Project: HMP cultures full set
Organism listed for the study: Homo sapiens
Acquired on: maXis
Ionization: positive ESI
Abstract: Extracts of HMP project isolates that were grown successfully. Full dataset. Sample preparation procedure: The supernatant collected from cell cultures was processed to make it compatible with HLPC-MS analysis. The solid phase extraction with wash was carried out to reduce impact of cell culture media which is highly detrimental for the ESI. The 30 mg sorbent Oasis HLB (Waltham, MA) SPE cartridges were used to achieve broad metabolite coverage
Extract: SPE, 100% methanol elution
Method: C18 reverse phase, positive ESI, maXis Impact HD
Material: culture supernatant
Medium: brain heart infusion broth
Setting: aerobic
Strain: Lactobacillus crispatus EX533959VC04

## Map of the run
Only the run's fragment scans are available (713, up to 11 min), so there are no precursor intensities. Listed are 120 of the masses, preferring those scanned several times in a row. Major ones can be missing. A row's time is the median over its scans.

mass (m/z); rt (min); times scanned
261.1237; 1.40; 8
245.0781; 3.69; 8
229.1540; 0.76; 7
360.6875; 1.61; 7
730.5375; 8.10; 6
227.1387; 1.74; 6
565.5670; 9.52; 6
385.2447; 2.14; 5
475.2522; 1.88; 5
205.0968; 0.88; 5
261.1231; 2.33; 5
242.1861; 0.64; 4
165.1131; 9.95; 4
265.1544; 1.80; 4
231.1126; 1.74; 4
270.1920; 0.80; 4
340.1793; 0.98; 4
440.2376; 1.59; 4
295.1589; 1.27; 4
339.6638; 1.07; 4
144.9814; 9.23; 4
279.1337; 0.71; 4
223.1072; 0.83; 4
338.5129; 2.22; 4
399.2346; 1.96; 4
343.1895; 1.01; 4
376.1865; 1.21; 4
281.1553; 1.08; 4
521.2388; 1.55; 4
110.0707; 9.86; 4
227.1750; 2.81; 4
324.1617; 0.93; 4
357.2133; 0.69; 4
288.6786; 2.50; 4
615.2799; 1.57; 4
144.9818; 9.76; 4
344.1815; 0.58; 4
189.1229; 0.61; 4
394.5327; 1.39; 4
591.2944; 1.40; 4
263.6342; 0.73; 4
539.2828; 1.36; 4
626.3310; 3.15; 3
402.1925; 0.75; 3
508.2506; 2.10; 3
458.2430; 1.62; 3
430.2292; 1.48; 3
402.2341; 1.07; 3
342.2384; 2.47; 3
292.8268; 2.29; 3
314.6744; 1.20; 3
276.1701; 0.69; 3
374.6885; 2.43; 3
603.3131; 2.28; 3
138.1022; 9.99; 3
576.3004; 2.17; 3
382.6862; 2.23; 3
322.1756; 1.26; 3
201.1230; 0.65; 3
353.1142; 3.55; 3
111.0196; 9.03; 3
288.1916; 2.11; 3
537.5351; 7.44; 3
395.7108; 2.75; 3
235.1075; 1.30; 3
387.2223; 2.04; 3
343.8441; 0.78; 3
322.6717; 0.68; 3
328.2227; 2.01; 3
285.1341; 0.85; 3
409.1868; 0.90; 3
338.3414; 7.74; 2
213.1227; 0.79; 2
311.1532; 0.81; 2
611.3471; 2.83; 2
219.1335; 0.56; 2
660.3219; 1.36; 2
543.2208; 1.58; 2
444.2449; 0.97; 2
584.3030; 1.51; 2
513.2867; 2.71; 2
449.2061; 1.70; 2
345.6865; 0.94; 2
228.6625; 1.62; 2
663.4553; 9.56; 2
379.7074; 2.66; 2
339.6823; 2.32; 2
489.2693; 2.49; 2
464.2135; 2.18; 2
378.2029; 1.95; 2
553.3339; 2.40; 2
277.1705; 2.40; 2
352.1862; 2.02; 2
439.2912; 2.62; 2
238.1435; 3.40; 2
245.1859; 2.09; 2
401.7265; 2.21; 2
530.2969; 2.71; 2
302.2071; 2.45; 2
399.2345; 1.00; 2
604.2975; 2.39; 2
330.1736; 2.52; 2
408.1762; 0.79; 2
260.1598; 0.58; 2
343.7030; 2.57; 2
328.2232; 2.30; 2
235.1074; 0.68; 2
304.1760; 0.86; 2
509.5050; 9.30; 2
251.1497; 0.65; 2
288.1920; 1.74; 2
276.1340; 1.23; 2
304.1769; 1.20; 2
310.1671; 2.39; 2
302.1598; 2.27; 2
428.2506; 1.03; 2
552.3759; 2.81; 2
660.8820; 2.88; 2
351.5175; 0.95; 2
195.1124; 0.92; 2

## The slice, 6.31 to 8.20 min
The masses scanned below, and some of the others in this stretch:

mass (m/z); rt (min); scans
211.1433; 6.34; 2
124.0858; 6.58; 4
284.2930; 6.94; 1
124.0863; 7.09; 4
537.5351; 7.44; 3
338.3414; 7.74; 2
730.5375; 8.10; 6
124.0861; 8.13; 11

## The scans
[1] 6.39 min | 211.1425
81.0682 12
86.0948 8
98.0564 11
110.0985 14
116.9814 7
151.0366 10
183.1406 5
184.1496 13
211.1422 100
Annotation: Ion formula probably C11H19N2O2+. A better scan would help confirm this.

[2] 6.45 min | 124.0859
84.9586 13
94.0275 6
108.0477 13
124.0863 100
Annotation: Ion formula probably C6H10N3+. A better scan would help confirm this.

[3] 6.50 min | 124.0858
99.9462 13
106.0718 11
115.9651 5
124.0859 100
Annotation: Ion formula probably C6H10N3+. A better scan would help confirm this.

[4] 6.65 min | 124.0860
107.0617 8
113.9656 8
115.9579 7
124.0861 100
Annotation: Ion formula probably C6H10N3+.

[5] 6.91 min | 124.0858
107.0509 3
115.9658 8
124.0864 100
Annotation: Ion formula probably C6H10N3+. A better scan would help confirm this.

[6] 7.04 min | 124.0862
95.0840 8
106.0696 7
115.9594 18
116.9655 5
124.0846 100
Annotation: Ion formula probably C6H10N3+.

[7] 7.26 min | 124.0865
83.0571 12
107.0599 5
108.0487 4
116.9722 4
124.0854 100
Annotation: Composition C6H10N3+; not identified further.

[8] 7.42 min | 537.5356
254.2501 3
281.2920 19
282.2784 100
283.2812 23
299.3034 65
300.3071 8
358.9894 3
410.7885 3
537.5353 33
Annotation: [M+H]+ of C34H68N2O2; a weak lead is N-[2-(hexadecanoylamino)ethyl]hexadecanamide, CCCCCCCCCCCCCCCC(=O)NCCNC(=O)CCCCCCCCCCCCCCC or something close to it. Estimated probability 0.63. Class: Fatty Acyls. A better scan would help confirm this.
Peak assignments:
- m/z 281.2920 C18H37N2+
- m/z 282.2784 C18H36NO+
- m/z 299.3034 C18H39N2O+
- m/z 537.5353 C34H69N2O2+ (precursor)

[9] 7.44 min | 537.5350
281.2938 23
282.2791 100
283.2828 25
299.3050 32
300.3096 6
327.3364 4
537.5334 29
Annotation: [M+H]+ of C34H68N2O2; a weak lead is N-[2-(hexadecanoylamino)ethyl]hexadecanamide, CCCCCCCCCCCCCCCC(=O)NCCNC(=O)CCCCCCCCCCCCCCC or something close to it. Estimated probability 0.67. Class: Fatty Acyls.
Peak assignments:
- m/z 281.2938 C18H37N2+
- m/z 282.2791 C18H36NO+
- m/z 299.3050 C18H39N2O+
- m/z 537.5334 C34H69N2O2+ (precursor)

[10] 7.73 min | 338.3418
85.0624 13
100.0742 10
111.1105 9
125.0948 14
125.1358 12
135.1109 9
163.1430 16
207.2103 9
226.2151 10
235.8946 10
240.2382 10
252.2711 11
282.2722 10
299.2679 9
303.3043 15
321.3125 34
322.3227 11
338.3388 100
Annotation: Probably FA 22:1 amide, C22H43NO, as [M+H]+.

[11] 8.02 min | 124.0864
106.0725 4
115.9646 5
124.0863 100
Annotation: Ion formula probably C6H10N3+. A better scan would help confirm this.

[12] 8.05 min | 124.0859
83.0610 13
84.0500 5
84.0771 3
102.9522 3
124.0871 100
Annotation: Composition C6H10N3+; not identified further. A better scan would help confirm this. Estimated probability 0.96.
Peak assignments:
- m/z 83.0610 C4H7N2+ (loss of C2H3N)
- m/z 124.0871 C6H10N3+ (precursor)

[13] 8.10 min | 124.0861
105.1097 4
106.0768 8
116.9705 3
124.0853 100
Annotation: Ion formula probably C6H10N3+.

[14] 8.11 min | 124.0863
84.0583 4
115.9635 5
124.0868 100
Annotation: Composition C6H10N3+; not identified further. A better scan would help confirm this.

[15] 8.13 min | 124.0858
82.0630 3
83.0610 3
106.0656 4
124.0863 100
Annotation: Ion formula probably C6H10N3+. A better scan would help confirm this.

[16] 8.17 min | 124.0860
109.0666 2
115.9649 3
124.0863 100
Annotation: Ion formula probably C6H10N3+. A better scan would help confirm this.

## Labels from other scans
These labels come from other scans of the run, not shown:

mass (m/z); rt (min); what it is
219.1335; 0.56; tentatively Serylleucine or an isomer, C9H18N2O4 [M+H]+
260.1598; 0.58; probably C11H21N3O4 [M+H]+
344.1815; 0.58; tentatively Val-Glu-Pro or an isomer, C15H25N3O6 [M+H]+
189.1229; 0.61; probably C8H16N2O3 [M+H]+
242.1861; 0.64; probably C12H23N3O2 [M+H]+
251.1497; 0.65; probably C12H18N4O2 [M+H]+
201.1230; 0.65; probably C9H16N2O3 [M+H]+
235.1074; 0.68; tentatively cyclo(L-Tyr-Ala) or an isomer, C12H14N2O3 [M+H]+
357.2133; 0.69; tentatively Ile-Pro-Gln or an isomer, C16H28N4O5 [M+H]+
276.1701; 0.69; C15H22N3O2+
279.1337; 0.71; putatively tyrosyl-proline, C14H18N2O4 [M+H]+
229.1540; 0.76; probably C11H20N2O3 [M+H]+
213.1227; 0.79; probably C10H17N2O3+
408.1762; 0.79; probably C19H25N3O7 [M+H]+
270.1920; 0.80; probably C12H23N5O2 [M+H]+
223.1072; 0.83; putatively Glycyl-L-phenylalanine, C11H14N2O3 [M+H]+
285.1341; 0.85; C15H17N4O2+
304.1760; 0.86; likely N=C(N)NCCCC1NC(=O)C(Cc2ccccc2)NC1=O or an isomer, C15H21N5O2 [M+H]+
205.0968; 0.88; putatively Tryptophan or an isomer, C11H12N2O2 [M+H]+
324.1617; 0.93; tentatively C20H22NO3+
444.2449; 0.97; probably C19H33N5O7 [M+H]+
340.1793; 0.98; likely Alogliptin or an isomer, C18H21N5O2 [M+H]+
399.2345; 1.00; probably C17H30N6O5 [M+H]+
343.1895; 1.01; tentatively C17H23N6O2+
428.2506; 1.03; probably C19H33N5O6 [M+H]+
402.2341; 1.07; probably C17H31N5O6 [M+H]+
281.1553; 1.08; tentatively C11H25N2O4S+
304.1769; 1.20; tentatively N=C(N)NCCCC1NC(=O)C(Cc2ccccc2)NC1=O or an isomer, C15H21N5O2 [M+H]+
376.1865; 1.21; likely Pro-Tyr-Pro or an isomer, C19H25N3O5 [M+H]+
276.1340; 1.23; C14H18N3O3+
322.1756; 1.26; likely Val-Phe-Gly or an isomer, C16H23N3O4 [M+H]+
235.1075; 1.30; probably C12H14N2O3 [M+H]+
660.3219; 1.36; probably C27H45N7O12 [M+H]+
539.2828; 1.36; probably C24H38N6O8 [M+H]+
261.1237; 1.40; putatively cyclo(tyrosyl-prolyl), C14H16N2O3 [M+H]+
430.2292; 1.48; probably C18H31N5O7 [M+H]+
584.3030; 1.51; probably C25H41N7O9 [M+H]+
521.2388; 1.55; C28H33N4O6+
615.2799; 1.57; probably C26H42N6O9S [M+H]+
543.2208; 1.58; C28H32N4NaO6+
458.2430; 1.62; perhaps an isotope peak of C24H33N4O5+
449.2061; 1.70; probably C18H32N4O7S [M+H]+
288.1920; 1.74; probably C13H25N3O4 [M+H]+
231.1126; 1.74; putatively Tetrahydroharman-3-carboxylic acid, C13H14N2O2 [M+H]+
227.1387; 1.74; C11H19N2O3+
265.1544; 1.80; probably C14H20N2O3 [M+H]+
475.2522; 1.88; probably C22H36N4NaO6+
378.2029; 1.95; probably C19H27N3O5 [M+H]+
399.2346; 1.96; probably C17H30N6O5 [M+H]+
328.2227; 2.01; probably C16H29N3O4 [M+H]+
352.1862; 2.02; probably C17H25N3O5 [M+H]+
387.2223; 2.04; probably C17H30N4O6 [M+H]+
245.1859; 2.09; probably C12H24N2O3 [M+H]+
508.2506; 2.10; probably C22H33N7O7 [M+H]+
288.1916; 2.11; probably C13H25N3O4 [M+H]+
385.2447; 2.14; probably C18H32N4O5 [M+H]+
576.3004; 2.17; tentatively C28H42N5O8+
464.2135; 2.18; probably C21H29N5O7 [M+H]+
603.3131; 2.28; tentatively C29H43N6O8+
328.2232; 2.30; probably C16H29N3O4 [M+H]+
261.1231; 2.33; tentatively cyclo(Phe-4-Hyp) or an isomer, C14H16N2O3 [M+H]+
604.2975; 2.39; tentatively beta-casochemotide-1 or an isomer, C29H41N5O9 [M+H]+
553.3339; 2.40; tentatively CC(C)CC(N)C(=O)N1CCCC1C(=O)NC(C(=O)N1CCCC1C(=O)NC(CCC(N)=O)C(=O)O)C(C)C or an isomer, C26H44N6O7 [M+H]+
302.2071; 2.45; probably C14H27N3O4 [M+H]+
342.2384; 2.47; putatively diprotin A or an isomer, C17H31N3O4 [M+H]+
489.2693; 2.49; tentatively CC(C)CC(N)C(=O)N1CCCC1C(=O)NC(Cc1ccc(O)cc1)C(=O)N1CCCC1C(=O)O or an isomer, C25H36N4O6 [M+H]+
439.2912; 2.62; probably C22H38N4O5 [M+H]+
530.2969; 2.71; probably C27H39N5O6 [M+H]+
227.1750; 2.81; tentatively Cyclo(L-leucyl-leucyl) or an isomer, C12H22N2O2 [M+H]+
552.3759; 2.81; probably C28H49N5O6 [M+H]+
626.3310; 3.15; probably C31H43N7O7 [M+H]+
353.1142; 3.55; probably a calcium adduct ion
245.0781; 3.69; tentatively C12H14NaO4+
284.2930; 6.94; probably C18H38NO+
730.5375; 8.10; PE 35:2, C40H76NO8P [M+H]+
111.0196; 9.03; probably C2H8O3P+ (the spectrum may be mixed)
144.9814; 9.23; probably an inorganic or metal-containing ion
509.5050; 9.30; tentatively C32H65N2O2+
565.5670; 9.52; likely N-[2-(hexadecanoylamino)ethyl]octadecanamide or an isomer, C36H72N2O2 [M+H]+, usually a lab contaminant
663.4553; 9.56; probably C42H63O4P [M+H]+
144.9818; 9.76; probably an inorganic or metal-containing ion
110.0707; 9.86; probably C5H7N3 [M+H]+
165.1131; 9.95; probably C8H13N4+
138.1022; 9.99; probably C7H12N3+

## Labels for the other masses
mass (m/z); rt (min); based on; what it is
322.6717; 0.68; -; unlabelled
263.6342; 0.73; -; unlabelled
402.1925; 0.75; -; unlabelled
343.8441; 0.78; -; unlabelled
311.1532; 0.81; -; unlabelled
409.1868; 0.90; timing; probably [2M+H]+ of the molecule that gives 205.0968 (putatively Tryptophan or an isomer)
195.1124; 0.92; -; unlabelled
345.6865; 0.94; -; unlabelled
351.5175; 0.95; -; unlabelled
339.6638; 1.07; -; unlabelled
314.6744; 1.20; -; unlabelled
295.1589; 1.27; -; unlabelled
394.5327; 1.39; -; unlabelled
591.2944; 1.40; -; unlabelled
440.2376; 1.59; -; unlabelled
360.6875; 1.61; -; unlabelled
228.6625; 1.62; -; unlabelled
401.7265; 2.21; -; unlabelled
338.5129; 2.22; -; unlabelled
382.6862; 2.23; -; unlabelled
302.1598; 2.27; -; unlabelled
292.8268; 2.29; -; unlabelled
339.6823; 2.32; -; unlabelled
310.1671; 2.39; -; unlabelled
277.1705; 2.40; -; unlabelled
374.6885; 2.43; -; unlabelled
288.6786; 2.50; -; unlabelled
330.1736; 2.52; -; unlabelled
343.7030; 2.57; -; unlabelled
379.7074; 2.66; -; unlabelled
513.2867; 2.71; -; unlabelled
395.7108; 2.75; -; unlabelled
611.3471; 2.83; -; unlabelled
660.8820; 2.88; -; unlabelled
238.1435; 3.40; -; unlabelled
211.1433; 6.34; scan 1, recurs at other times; tentatively C11H19N2O2+ (perhaps background, or a peak's tail)
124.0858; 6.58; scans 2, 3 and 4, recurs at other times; tentatively C6H10N3+ (perhaps background, or a peak's tail)
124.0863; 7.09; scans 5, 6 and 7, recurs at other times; tentatively C6H10N3+ (perhaps background, or a peak's tail)
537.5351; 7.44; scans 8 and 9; tentatively N-[2-(hexadecanoylamino)ethyl]hexadecanamide or an isomer, C34H68N2O2 [M+H]+, usually a lab contaminant
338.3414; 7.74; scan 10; likely FA 22:1 amide, C22H43NO [M+H]+, usually a lab contaminant
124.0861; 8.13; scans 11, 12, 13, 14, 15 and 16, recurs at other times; tentatively C6H10N3+ (perhaps background, or a peak's tail)

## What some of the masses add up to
- At 0.88 min, 2 masses probably come from one molecule, putatively Tryptophan or an isomer (C11H12N2O2): 205.0968 [M+H]+ and 409.1868 [2M+H]+.